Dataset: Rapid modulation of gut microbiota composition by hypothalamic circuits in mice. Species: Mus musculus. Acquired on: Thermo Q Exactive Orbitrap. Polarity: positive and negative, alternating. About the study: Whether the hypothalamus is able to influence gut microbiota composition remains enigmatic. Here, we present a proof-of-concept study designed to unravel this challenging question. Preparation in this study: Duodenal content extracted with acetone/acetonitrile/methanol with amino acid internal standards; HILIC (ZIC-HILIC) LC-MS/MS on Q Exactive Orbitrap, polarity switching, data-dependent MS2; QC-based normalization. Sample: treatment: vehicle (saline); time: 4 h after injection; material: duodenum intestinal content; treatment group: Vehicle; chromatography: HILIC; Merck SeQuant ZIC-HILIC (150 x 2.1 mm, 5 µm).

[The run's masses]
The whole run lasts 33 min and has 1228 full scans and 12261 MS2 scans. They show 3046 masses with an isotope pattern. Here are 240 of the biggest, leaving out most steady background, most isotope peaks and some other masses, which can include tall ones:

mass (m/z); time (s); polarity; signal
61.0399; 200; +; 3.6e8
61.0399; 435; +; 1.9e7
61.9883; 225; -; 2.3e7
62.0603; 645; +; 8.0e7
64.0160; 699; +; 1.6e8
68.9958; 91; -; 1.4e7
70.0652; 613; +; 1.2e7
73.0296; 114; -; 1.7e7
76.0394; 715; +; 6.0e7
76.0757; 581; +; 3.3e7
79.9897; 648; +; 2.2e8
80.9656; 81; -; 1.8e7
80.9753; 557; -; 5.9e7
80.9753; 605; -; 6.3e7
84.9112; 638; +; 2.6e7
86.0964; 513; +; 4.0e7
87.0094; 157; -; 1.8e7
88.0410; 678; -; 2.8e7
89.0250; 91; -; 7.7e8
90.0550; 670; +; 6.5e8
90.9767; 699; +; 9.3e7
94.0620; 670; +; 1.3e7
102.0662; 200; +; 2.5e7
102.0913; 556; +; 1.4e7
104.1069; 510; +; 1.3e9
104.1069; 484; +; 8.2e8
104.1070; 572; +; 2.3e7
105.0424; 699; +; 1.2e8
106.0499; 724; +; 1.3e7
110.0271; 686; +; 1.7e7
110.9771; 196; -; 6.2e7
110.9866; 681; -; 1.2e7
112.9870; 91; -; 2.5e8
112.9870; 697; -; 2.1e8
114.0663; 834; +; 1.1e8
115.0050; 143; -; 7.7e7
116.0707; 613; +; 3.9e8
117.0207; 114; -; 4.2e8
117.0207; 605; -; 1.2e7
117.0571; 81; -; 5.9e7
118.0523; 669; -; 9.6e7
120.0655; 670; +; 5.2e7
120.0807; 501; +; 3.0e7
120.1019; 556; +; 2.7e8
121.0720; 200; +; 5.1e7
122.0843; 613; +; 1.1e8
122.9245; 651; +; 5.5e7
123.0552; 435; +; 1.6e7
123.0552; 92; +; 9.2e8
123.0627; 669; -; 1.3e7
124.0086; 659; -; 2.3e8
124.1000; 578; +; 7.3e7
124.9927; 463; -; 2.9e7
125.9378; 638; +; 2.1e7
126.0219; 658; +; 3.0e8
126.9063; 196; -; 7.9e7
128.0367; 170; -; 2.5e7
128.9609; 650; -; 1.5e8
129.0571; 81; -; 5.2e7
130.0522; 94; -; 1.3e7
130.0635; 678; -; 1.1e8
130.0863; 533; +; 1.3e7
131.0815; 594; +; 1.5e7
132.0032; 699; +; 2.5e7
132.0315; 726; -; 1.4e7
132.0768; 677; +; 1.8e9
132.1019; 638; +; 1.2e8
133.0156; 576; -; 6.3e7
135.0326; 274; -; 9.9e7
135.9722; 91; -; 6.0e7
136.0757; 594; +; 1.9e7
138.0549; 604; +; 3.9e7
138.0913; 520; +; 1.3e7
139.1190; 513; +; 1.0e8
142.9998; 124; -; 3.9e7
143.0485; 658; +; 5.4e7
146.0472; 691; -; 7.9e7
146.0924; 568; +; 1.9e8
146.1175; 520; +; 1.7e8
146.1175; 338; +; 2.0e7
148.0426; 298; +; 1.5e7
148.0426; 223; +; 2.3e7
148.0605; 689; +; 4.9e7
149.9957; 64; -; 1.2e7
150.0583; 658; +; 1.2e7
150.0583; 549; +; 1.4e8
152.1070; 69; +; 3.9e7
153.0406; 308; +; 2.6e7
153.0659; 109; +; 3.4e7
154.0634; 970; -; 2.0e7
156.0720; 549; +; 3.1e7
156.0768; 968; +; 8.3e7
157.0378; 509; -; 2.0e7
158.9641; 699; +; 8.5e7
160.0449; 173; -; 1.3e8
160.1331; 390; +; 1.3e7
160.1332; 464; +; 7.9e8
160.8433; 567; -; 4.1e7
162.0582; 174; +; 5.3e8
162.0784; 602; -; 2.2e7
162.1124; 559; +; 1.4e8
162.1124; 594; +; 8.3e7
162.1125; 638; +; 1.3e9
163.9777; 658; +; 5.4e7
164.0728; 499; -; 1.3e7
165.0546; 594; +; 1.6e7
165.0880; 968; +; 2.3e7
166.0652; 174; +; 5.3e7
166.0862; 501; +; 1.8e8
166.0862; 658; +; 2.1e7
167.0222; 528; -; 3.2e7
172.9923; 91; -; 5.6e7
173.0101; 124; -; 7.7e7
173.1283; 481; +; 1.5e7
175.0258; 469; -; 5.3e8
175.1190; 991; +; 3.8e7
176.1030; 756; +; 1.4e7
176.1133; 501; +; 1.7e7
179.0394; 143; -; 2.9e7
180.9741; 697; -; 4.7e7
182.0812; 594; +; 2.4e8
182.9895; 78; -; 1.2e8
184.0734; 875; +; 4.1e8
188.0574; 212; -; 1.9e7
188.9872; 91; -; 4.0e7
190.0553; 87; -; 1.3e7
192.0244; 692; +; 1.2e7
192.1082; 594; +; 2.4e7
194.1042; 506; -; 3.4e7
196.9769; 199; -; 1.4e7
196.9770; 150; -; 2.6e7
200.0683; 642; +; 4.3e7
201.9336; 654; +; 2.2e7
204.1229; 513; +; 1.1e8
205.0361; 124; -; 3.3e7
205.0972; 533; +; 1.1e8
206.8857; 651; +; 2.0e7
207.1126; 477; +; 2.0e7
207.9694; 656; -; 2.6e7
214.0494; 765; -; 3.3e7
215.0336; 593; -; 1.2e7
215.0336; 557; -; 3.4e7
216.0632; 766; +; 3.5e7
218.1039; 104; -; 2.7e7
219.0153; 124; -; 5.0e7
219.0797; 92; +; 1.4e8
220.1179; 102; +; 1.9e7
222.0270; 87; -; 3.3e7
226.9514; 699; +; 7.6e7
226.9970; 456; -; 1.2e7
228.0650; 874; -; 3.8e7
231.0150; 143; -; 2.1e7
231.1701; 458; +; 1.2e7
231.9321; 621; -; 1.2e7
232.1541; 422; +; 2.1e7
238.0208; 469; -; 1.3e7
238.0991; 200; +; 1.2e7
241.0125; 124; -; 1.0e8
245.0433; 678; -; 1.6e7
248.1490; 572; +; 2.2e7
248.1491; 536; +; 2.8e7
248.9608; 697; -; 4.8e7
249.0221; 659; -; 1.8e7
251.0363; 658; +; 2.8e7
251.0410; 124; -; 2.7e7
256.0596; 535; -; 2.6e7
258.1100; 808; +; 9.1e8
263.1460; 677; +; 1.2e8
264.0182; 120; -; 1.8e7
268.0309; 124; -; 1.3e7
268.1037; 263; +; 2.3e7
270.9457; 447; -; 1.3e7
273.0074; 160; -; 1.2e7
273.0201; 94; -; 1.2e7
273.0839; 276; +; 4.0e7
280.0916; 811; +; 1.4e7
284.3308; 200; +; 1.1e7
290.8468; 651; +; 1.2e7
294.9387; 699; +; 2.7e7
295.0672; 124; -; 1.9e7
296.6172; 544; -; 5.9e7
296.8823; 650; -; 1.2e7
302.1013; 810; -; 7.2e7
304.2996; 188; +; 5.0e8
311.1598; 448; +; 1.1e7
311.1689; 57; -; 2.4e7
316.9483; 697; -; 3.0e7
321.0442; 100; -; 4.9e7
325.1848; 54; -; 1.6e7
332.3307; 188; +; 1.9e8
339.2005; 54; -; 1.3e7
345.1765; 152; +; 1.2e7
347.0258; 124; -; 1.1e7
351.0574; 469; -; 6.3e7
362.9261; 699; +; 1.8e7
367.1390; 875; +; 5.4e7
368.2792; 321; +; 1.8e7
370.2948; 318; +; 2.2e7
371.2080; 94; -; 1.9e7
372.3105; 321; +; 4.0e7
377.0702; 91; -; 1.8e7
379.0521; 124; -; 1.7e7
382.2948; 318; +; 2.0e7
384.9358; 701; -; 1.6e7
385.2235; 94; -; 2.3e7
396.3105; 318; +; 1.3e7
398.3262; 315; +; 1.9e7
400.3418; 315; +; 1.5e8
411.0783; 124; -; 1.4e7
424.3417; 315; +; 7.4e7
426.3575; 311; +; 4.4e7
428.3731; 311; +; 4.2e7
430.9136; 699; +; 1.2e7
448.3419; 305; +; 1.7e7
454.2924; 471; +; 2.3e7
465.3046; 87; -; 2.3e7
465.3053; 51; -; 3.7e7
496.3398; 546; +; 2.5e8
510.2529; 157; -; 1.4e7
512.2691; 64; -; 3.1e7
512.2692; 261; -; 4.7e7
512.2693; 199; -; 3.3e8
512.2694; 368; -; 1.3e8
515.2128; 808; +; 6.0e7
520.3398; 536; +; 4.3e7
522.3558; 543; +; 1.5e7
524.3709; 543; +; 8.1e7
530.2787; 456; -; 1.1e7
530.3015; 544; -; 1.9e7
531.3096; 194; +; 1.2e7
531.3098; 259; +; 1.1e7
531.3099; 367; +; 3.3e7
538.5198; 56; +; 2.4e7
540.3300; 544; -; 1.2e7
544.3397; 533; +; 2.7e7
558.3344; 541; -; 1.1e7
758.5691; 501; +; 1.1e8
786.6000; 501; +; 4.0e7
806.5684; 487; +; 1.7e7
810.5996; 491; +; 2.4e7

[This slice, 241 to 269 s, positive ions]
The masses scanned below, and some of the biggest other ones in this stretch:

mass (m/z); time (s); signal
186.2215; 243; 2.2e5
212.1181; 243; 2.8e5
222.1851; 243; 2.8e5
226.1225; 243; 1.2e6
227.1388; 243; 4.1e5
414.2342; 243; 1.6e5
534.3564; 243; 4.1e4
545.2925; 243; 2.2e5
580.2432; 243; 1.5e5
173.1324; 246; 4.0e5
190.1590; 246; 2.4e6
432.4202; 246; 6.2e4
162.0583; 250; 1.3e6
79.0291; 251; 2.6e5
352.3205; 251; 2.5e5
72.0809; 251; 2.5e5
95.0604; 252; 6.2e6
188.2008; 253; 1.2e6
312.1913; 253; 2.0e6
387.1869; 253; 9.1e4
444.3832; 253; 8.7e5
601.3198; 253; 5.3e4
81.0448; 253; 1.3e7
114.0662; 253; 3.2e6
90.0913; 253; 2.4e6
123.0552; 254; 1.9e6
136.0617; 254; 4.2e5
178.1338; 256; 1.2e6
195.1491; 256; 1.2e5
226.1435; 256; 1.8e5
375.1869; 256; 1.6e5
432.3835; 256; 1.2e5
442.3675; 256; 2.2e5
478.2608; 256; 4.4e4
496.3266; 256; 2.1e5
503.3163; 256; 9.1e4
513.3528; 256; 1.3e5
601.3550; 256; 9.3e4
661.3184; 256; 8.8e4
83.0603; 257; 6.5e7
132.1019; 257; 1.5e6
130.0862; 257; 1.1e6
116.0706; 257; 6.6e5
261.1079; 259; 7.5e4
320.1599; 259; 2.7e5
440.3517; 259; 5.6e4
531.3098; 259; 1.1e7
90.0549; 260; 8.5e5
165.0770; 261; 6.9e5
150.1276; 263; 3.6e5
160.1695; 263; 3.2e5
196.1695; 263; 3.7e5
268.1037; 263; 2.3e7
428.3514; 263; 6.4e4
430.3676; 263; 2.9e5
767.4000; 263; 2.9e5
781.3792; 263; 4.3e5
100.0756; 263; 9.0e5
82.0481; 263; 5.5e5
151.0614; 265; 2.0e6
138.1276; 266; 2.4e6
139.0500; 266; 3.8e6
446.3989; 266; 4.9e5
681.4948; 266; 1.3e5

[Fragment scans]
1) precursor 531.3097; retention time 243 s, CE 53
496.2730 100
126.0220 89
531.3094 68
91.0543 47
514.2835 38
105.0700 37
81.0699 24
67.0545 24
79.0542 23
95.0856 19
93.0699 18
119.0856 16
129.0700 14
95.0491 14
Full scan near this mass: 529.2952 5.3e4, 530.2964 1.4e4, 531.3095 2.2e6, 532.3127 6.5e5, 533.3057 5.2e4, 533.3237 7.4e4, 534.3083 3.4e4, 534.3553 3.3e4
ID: Tentative composition C26H47N2O7S+. This spectrum alone may not be enough to confirm it. (p = 0.70).
Ranked candidates for C26H43NO7S [M+NH4]+: CC(CCC(=O)NCCS(=O)(=O)O)C1CCC2C3C(=O)C(O)C4CC(O)CCC4(C)C3CCC12C (in silico), p=0.09 | 7-oxo-taurodeoxycholate, CC(CCC(=O)NCCS(=O)(=O)O)C1CCC2C3C(=O)CC4CC(O)CCC4(C)C3CC(O)C12C, p=0.09 | none of these, p=0.82
Assigned peaks: 531.3094 C26H47N2O7S+ precursor | 514.2835 C26H44NO7S+ loss of NH3 | 496.2730 C26H42NO6S+ loss of H2O + NH3 | 129.0700 C10H9+ | 126.0220 C2H8NO3S+ | 119.0856 C9H11+ | 105.0700 C8H9+ | 95.0856 C7H11+ | 95.0491 C6H7O+ | 93.0699 C7H9+ | 91.0543 C7H7+ | 81.0699 C6H9+ | 79.0542 C6H7+ | 67.0545 C5H7+

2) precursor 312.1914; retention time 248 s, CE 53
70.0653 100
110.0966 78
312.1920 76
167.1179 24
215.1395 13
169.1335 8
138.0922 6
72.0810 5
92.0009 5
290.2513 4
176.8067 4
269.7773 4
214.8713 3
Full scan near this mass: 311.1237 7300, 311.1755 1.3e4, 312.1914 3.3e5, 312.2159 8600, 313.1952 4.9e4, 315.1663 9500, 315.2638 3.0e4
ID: Tentative composition C15H26N3O4+. (p = 0.50).
Ranked candidates for C15H25N3O4 [M+H]+: Pro-Pro-Val, CC(C)C(NC(=O)C1CCCN1C(=O)C1CCCN1)C(=O)O, p=0.21 | none of these, p=0.79
Assigned peaks: 312.1920 C15H26N3O4+ precursor | 215.1395 C10H19N2O3+ loss of C5H7NO | 169.1335 C9H17N2O+ loss of C6H9NO3 | 167.1179 C9H15N2O+ loss of C6H11NO3 | 138.0922 C8H12NO+ loss of C7H14N2O3 | 110.0966 C7H12N+ | 72.0810 C4H10N+ | 70.0653 C4H8N+

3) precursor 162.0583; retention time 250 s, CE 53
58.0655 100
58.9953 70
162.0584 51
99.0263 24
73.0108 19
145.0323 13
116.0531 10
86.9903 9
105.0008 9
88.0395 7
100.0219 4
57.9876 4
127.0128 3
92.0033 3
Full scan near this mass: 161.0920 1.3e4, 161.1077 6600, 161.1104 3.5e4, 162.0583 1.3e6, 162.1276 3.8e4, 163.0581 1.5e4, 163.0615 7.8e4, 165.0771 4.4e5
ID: Likely formula C6H11NO2S ([M+H]+, ion C6H12NO2S+). (p = 1.00).
Ranked candidates for C6H11NO2S [M+H]+: CC1(C)NC(C(=O)O)CS1, p=0.29 | 2-ethyl-1,3-thiazolidine-4-carboxylic acid, CCC1NC(C(=O)O)CS1, p=0.24 | 6-methylthiomorpholine-3-carboxylic acid, CC1CNC(C(=O)O)CS1, p=0.04 | none of these, p=0.43
Assigned peaks: 162.0584 C6H12NO2S+ precursor | 145.0323 C6H9O2S+ loss of NH3 | 116.0531 C5H10NS+ loss of CH2O2 | 105.0008 C3H5O2S+ loss of C3H7N | 100.0219 C4H6NS+ loss of C2H6O2 | 99.0263 C5H7S+ loss of CH5NO2 | 88.0395 C3H6NO2+ loss of C3H6S | 86.9903 C3H3OS+ loss of C3H9NO | 73.0108 C3H5S+ loss of C3H7NO2 | 58.9953 C2H3S+ loss of C4H9NO2 | 58.0655 C3H8N+ loss of C3H4O2S

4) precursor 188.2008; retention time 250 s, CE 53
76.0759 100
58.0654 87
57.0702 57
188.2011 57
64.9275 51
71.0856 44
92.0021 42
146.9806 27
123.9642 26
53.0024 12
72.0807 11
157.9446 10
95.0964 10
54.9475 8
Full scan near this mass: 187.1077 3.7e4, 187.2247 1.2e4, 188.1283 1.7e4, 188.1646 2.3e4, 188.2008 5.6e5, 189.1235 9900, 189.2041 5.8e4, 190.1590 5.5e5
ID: Tentatively CCCCC(CC)COCCCN (C11H25NO, [M+H]+). (p = 0.51).
Ranked candidates for C11H25NO [M+H]+: CCCCC(CC)COCCCN, p=0.51 | 3-(octan-3-ylamino)propan-1-ol, CCCCCC(CC)NCCCO, p=0.07 | CCCCCC(CC)NCC(C)O (in silico), p=0.06 | none of these, p=0.36
Assigned peaks: 188.2011 C11H26NO+ precursor | 76.0759 C3H10NO+ loss of C8H16 | 72.0807 C4H10N+ loss of C7H16O | 71.0856 C5H11+ loss of C6H15NO | 58.0654 C3H8N+ loss of C8H18O | 57.0702 C4H9+ loss of C7H17NO

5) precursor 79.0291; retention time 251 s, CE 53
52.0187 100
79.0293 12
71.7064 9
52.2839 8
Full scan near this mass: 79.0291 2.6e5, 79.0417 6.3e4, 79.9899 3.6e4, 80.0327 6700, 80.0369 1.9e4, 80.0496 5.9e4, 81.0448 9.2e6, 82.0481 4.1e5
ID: Likely formula C4H2N2 ([M+H]+, ion C4H3N2+). This scan alone may not settle the call. (p = 0.78).
Assigned peaks: 79.0293 C4H3N2+ precursor | 52.0187 C3H2N+ loss of HCN

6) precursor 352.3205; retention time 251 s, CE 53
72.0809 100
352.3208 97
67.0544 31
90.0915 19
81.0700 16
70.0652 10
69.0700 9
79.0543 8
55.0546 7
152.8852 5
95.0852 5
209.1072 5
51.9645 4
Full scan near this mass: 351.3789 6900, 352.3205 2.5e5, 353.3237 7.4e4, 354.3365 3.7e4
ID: Tentatively 2-(dimethylamino)ethyl (9Z,12Z)-octadeca-9,12-dienoate, CCCCCC=CCC=CCCCCCCCC(=O)OCCN(C)C or a related isomer (C22H41NO2, [M+H]+). (p = 0.55). Class: Fatty Acyls.
Assigned peaks: 352.3208 C22H42NO2+ precursor | 95.0852 C7H11+ | 90.0915 C4H12NO+ | 81.0700 C6H9+ | 79.0543 C6H7+ | 72.0809 C4H10N+ | 70.0652 C4H8N+ | 69.0700 C5H9+ | 67.0544 C5H7+ | 55.0546 C4H7+

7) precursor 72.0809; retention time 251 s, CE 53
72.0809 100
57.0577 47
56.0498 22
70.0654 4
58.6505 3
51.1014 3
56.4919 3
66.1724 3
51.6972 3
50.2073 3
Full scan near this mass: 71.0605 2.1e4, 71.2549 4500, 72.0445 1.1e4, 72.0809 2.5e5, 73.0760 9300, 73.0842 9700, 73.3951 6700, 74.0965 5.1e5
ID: Composition C4H10N+; not identified further. May be an in-source fragment. (p = 1.00).
Assigned peaks: 72.0809 C4H10N+ precursor | 56.0498 C3H6N+ loss of CH4

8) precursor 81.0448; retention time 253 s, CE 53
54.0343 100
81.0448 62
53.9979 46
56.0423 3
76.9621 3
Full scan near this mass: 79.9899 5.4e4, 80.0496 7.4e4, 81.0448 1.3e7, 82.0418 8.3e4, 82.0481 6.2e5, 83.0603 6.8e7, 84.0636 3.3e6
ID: Tentative composition C4H5N2+. (p = 0.77).
Ranked candidates for C4H4N2 [M+H]+: Pyrimidine, c1cncnc1, p=0.33 | Pyrazine, c1cnccn1, p=0.07 | Pyridazine, c1ccnnc1, p=0.03 | none of these, p=0.57
Assigned peaks: 81.0448 C4H5N2+ precursor | 54.0343 C3H4N+ loss of HCN

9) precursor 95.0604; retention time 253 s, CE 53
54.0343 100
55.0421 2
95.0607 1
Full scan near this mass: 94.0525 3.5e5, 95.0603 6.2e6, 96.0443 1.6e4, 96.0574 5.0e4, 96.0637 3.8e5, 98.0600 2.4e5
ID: Composition C5H7N2+; not identified further. (p = 1.00).
Assigned peaks: 95.0607 C5H7N2+ precursor | 54.0343 C3H4N+ loss of C2H3N

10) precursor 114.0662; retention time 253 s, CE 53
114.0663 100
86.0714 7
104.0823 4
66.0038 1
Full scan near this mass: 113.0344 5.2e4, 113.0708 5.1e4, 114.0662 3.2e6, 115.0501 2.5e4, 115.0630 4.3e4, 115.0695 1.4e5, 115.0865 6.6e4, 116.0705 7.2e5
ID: Likely formula C4H7N3O ([M+H]+, ion C4H8N3O+). (p = 0.83).
Ranked candidates for C4H7N3O [M+H]+: Creatinine, CN1CC(=O)NC1=N, p=0.27 | none of these, p=0.73
Assigned peaks: 114.0663 C4H8N3O+ precursor | 86.0714 C3H8N3+ loss of CO

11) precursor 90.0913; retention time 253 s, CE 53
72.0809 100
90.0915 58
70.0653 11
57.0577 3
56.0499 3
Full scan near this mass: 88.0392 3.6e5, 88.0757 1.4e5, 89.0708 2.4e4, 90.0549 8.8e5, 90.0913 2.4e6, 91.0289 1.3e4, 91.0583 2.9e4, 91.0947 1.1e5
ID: [M+H]+ of C4H11NO, probably Dimethylethanolamine, CN(C)CCO. (p = 0.77). Class: Organonitrogen compounds.
Ranked candidates for C4H11NO [M+H]+: Dimethylethanolamine, CN(C)CCO, p=0.77 | none of these, p=0.23
Assigned peaks: 90.0915 C4H12NO+ precursor | 72.0809 C4H10N+ loss of H2O

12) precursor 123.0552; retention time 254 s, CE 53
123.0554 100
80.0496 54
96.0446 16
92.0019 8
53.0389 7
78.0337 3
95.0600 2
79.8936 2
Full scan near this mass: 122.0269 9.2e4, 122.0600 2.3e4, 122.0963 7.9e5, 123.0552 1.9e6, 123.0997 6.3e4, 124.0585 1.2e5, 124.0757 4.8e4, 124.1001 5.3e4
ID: [M+H]+ of C6H6N2O; probably Nicotinamide, NC(=O)c1cccnc1 or a near isomer. (p = 0.77).
Ranked candidates for C6H6N2O [M+H]+: Nicotinamide, NC(=O)c1cccnc1, p=0.45 | none of these, p=0.55
Assigned peaks: 123.0554 C6H7N2O+ precursor | 96.0446 C5H6NO+ loss of HCN | 95.0600 C5H7N2+ loss of CO | 80.0496 C5H6N+ loss of HNCO | 78.0337 C5H4N+ loss of CH3NO | 53.0389 C4H5+ loss of C2H2N2O

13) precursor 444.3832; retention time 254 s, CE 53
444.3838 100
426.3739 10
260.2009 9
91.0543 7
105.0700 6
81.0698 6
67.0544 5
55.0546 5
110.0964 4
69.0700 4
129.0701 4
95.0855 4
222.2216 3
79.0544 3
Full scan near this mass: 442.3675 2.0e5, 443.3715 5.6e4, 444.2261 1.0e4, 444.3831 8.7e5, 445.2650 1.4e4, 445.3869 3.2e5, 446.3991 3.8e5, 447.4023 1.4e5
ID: Composition C29H50NO2+; not identified further. (p = 0.91).
Assigned peaks: 444.3838 C29H50NO2+ precursor | 426.3739 C29H48NO+ loss of H2O | 260.2009 C17H26NO+ loss of C12H24O | 222.2216 C15H28N+ | 129.0701 C10H9+ | 110.0964 C7H12N+ | 105.0700 C8H9+ | 95.0855 C7H11+ | 91.0543 C7H7+ | 81.0698 C6H9+ | 79.0544 C6H7+ | 69.0700 C5H9+ | 67.0544 C5H7+ | 55.0546 C4H7+

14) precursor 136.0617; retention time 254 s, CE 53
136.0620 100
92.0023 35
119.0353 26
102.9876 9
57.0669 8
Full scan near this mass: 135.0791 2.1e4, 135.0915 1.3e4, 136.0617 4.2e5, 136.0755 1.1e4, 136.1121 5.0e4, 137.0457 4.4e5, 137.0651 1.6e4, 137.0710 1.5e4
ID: Tentative composition C5H6N5+. May be an in-source fragment.

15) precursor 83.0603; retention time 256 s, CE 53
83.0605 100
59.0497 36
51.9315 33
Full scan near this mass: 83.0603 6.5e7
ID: Composition C4H7N2+; not identified further. This scan alone may not settle the call.

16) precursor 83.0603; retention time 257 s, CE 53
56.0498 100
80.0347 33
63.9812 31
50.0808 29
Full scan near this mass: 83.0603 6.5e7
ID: Likely formula C4H6N2 ([M+H]+, ion C4H7N2+). (p = 0.79).
Ranked candidates for C4H6N2 [M+H]+: Fomepizole, Cc1cn[nH]c1, p=0.37 | 1-Methylimidazole, Cn1ccnc1, p=0.06 | none of these, p=0.57
Assigned peaks: 56.0498 C3H6N+ loss of HCN

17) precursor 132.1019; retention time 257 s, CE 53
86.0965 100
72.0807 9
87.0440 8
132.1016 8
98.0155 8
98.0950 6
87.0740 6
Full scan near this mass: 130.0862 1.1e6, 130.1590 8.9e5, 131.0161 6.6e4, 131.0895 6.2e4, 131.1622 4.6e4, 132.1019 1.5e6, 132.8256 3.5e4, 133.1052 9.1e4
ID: Tentatively Leucine, CC(C)CC(N)C(=O)O or a related isomer (C6H13NO2, [M+H]+). (p = 0.53). Class: Carboxylic acids and derivatives.
Ranked candidates for C6H13NO2 [M+H]+: Leucine, CC(C)CC(N)C(=O)O, p=0.28 | Isoleucine, CCC(C)C(N)C(=O)O, p=0.09 | none of these, p=0.63
Assigned peaks: 132.1016 C6H14NO2+ precursor | 87.0440 C4H7O2+ loss of C2H7N | 86.0965 C5H12N+ loss of CH2O2 | 72.0807 C4H10N+ loss of C2H4O2

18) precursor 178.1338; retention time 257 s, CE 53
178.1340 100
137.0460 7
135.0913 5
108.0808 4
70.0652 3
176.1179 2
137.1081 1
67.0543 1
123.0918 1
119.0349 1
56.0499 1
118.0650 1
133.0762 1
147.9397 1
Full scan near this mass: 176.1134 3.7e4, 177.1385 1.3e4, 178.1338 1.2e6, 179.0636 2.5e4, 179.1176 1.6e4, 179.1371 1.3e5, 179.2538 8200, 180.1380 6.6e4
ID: Tentative composition C10H16N3+. This scan alone may not settle the call. (p = 0.80).
Assigned peaks: 178.1340 C10H16N3+ precursor | 137.1081 C8H13N2+ loss of C2H3N | 135.0913 C8H11N2+ loss of C2H5N | 133.0762 C8H9N2+ loss of C2H7N | 123.0918 C7H11N2+ loss of C3H5N | 118.0650 C8H8N+ loss of C2H8N2 | 108.0808 C7H10N+ loss of C3H6N2 | 70.0652 C4H8N+ loss of C6H8N2 | 67.0543 C5H7+ loss of C5H9N3 | 56.0499 C3H6N+ loss of C7H10N2

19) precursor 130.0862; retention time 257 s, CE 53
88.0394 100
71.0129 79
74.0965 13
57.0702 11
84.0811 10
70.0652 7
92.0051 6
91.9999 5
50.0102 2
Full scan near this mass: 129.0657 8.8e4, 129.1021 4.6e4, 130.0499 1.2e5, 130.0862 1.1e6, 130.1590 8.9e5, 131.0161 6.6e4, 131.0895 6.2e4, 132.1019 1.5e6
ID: Likely formula C6H11NO2 ([M+H]+, ion C6H12NO2+). (p = 0.94).
Ranked candidates for C6H11NO2 [M+H]+: CC(C)NC(=O)C=CO (in silico), p=0.09 | 3-propoxyprop-2-enamide, CCCOC=CC(N)=O, p=0.03 | 3-hydroxy-N-propylprop-2-enamide, CCCNC(=O)C=CO, p=0.03 | none of these, p=0.85
Assigned peaks: 88.0394 C3H6NO2+ loss of C3H6 | 84.0811 C5H10N+ loss of CH2O2 | 74.0965 C4H12N+ loss of C2O2 | 71.0129 C3H3O2+ loss of C3H9N | 70.0652 C4H8N+ loss of C2H4O2 | 57.0702 C4H9+ loss of C2H3NO2

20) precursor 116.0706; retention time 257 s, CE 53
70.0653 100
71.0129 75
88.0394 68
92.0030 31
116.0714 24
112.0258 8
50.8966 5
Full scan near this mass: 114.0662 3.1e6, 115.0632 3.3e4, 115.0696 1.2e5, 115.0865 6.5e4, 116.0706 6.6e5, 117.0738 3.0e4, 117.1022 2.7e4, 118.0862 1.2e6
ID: Likely formula C5H9NO2 ([M+H]+, ion C5H10NO2+). (p = 0.95).
Assigned peaks: 116.0714 C5H10NO2+ precursor | 88.0394 C3H6NO2+ loss of C2H4 | 71.0129 C3H3O2+ loss of C2H7N | 70.0653 C4H8N+ loss of CH2O2

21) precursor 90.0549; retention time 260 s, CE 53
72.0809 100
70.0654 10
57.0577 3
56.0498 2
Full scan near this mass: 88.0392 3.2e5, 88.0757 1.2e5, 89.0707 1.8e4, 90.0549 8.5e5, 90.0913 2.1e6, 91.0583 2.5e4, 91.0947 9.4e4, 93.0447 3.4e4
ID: Composition C3H8NO2+; not identified further. Much of the strong signal is not assigned to this ion. The spectrum may be mixed.

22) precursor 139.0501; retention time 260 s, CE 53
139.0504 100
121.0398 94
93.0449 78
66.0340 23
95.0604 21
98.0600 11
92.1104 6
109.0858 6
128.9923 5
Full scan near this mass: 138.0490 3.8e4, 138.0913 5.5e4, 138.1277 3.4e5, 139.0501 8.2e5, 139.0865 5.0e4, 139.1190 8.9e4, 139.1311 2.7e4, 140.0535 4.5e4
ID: [M+H]+ of C6H6N2O2; probably Urocanic acid, O=C(O)C=Cc1cnc[nH]1 or a near isomer. (p = 0.73).
Ranked candidates for C6H6N2O2 [M+H]+: Urocanic acid, O=C(O)C=Cc1cnc[nH]1, p=0.40 | none of these, p=0.60
Assigned peaks: 139.0504 C6H7N2O2+ precursor | 121.0398 C6H5N2O+ loss of H2O | 95.0604 C5H7N2+ loss of CO2 | 93.0449 C5H5N2+ loss of CH2O2 | 66.0340 C4H4N+ loss of C2H3NO2

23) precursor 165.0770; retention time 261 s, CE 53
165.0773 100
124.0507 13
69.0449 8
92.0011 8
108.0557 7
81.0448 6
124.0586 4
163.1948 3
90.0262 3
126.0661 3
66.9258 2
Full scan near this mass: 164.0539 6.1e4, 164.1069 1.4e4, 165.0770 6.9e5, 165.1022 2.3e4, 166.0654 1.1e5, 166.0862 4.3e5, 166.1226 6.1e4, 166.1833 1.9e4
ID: Composition C7H9N4O+; not identified further. (p = 0.96).
Assigned peaks: 165.0773 C7H9N4O+ precursor | 126.0661 C5H8N3O+ loss of C2HN | 124.0507 C5H6N3O+ loss of C2H3N | 108.0557 C5H6N3+ loss of C2H3NO | 92.0011 C4N2O+• | 81.0448 C4H5N2+ loss of C3H4N2O | 69.0449 C3H5N2+ loss of C4H4N2O

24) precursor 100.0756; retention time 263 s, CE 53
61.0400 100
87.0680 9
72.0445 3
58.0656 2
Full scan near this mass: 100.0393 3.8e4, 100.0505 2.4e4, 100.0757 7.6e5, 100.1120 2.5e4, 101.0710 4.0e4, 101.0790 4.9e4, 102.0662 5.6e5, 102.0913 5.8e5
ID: Tentative composition C5H10NO+. Much of the strong signal is not assigned to this ion.

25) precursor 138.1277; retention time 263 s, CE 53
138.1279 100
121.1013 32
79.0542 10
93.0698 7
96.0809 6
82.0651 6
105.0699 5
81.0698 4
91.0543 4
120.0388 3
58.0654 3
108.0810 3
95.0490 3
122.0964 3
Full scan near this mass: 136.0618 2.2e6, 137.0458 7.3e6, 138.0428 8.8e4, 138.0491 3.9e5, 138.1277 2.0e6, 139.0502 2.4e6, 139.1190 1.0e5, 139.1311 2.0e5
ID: Composition C9H16N+; not identified further. (p = 1.00).
Assigned peaks: 138.1279 C9H16N+ precursor | 122.0964 C8H12N+ loss of CH4 | 121.1013 C9H13+ loss of NH3 | 108.0810 C7H10N+ loss of C2H6 | 96.0809 C6H10N+ loss of C3H6 | 93.0698 C7H9+ loss of C2H7N | 82.0651 C5H8N+ loss of C4H8 | 81.0698 C6H9+ loss of C3H7N | 79.0542 C6H7+ loss of C3H9N | 58.0654 C3H8N+ loss of C6H8

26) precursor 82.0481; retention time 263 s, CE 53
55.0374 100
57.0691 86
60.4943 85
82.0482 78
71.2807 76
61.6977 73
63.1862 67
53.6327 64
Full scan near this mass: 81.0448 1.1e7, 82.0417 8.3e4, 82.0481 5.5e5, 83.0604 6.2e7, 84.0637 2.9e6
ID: Composition C4H5N2+; not identified further. What was isolated is the M+1 isotope of that ion.

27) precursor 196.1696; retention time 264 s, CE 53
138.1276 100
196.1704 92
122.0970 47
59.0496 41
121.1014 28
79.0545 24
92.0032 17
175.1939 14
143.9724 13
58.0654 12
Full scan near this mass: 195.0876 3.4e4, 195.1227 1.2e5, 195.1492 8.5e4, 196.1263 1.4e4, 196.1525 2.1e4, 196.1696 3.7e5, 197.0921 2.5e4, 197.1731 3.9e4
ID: Composition C12H22NO+; not identified further. (p = 0.99).
Assigned peaks: 196.1704 C12H22NO+ precursor | 138.1276 C9H16N+ loss of C3H6O | 122.0970 C8H12N+ loss of C4H10O | 121.1014 C9H13+ loss of C3H9NO | 79.0545 C6H7+ loss of C6H15NO | 59.0496 C3H7O+ loss of C9H15N | 58.0654 C3H8N+ loss of C9H14O

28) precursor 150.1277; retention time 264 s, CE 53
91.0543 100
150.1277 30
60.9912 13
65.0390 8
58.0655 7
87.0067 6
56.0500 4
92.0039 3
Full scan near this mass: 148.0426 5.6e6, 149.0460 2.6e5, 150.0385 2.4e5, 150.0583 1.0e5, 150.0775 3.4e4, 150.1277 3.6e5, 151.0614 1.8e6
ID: Tentatively Benzyltrimethylammonium, C[N+](C)(C)Cc1ccccc1 (C10H16N, [M]+). (p = 0.62) The spectrum may be mixed.
Ranked candidates for C10H16N [M]+: Benzyltrimethylammonium, C[N+](C)(C)Cc1ccccc1, p=0.62 | none of these, p=0.38
Assigned peaks: 150.1277 C10H16N+ precursor | 91.0543 C7H7+ loss of C3H9N | 65.0390 C5H5+ loss of C5H11N | 58.0655 C3H8N+ loss of C7H8 | 56.0500 C3H6N+ loss of C7H10

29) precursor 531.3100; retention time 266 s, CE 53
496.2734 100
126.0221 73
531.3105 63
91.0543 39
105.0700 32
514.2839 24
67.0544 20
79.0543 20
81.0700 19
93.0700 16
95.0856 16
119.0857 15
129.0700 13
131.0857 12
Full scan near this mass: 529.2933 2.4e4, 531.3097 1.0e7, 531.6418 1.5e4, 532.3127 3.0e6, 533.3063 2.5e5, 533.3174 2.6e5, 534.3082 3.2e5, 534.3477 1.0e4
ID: Formula only (level 4): C26H43NO7S, [M+NH4]+.
Assigned peaks: 531.3105 C26H47N2O7S+ precursor | 514.2839 C26H44NO7S+ loss of NH3 | 496.2734 C26H42NO6S+ loss of H2O + NH3 | 131.0857 C10H11+ | 129.0700 C10H9+ | 126.0221 C2H8NO3S+ | 119.0857 C9H11+ | 105.0700 C8H9+ | 95.0856 C7H11+ | 93.0700 C7H9+ | 91.0543 C7H7+ | 81.0700 C6H9+ | 79.0543 C6H7+ | 67.0544 C5H7+

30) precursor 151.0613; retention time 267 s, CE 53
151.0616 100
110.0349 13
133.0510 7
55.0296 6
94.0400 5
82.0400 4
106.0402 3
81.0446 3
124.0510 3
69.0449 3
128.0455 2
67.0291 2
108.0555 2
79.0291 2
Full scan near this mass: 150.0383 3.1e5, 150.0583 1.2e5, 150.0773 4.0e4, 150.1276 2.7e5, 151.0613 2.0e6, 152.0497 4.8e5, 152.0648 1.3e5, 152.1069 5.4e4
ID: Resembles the [M+H]+ spectrum of Hypoxanthine (O=c1[nH]cnc2[nH]cnc12, m/z 137.0458); the precursor differs by +CH2. Formula C6H6N4O, [M+H]+. The formula is firmer than the structure.
Assigned peaks: 151.0616 C6H7N4O+ precursor | 133.0510 C6H5N4+ loss of H2O | 124.0510 C5H6N3O+ loss of HCN | 110.0349 C4H4N3O+ loss of C2H3N | 108.0555 C5H6N3+ loss of HNCO | 106.0402 C5H4N3+ loss of CH3NO | 94.0400 C4H4N3+ loss of C2H3NO | 82.0400 C3H4N3+ loss of C3H3NO | 81.0446 C4H5N2+ loss of C2H2N2O | 79.0291 C4H3N2+ loss of C2H4N2O | 69.0449 C3H5N2+ loss of C3H2N2O | 67.0291 C3H3N2+ loss of C3H4N2O | 55.0296 C2H3N2+ loss of C4H4N2O

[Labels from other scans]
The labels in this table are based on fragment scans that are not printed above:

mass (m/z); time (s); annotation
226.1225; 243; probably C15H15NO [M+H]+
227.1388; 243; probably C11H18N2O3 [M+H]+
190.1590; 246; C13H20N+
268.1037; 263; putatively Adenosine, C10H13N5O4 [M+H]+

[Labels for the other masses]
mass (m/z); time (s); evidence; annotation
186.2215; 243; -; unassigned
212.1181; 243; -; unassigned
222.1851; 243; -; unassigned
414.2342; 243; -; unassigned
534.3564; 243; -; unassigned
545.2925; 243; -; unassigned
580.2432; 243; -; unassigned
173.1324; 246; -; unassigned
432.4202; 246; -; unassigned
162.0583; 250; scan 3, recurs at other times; probably C6H11NO2S [M+H]+ (perhaps background, or a peak's tail)
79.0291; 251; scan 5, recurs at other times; probably C4H2N2 [M+H]+ (perhaps background, or a peak's tail)
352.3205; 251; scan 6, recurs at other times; tentatively 2-(dimethylamino)ethyl (9Z,12Z)-octadeca-9,12-dienoate or an isomer, C22H41NO2 [M+H]+ (perhaps background, or a peak's tail)
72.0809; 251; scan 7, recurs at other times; C4H10N+ (perhaps background, or a peak's tail)
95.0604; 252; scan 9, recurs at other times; C5H7N2+ (perhaps background, or a peak's tail)
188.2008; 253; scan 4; tentatively CCCCC(CC)COCCCN, C11H25NO [M+H]+, usually a lab contaminant
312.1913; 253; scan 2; tentatively C15H26N3O4+
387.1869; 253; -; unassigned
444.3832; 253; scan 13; C29H50NO2+
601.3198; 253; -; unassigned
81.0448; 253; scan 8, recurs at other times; tentatively C4H5N2+ (perhaps background, or a peak's tail)
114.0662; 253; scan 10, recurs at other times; probably C4H7N3O [M+H]+ (perhaps background, or a peak's tail)
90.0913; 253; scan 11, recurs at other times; likely Dimethylethanolamine, C4H11NO [M+H]+ (perhaps background, or a peak's tail)
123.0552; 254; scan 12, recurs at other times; likely Nicotinamide or an isomer, C6H6N2O [M+H]+ (perhaps background, or a peak's tail)
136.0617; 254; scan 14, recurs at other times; tentatively C5H6N5+ (perhaps background, or a peak's tail)
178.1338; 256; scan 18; tentatively C10H16N3+
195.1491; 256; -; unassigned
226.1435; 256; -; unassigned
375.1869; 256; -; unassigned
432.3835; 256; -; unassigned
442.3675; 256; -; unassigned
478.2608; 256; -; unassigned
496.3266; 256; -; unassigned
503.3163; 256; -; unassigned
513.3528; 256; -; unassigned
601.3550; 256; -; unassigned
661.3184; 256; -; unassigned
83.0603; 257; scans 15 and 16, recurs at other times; probably C4H6N2 [M+H]+ (perhaps background, or a peak's tail)
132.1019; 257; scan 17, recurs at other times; tentatively Leucine or an isomer, C6H13NO2 [M+H]+ (perhaps background, or a peak's tail)
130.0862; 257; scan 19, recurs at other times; probably C6H11NO2 [M+H]+ (perhaps background, or a peak's tail)
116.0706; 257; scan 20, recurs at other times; probably C5H9NO2 [M+H]+ (perhaps background, or a peak's tail)
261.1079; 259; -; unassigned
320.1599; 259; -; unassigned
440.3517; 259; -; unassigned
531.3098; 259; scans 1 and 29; probably C26H43NO7S [M+NH4]+
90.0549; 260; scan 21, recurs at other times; probably C3H8NO2+ (the spectrum may be mixed) (perhaps background, or a peak's tail)
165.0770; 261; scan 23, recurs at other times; C7H9N4O+ (perhaps background, or a peak's tail)
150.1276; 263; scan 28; tentatively Benzyltrimethylammonium, C10H16N [M]+ (the spectrum may be mixed), usually a lab contaminant
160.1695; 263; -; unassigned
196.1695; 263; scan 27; C12H22NO+
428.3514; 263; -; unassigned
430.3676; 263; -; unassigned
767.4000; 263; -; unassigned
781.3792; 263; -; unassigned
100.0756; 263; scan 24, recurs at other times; tentatively C5H10NO+ (the spectrum may be mixed) (perhaps background, or a peak's tail)
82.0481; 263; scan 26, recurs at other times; perhaps an isotope peak of C4H5N2+ (perhaps background, or a peak's tail)
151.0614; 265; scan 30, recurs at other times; probably C6H6N4O [M+H]+ (perhaps background, or a peak's tail)
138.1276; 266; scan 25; C9H16N+
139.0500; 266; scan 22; likely Urocanic acid or an isomer, C6H6N2O2 [M+H]+
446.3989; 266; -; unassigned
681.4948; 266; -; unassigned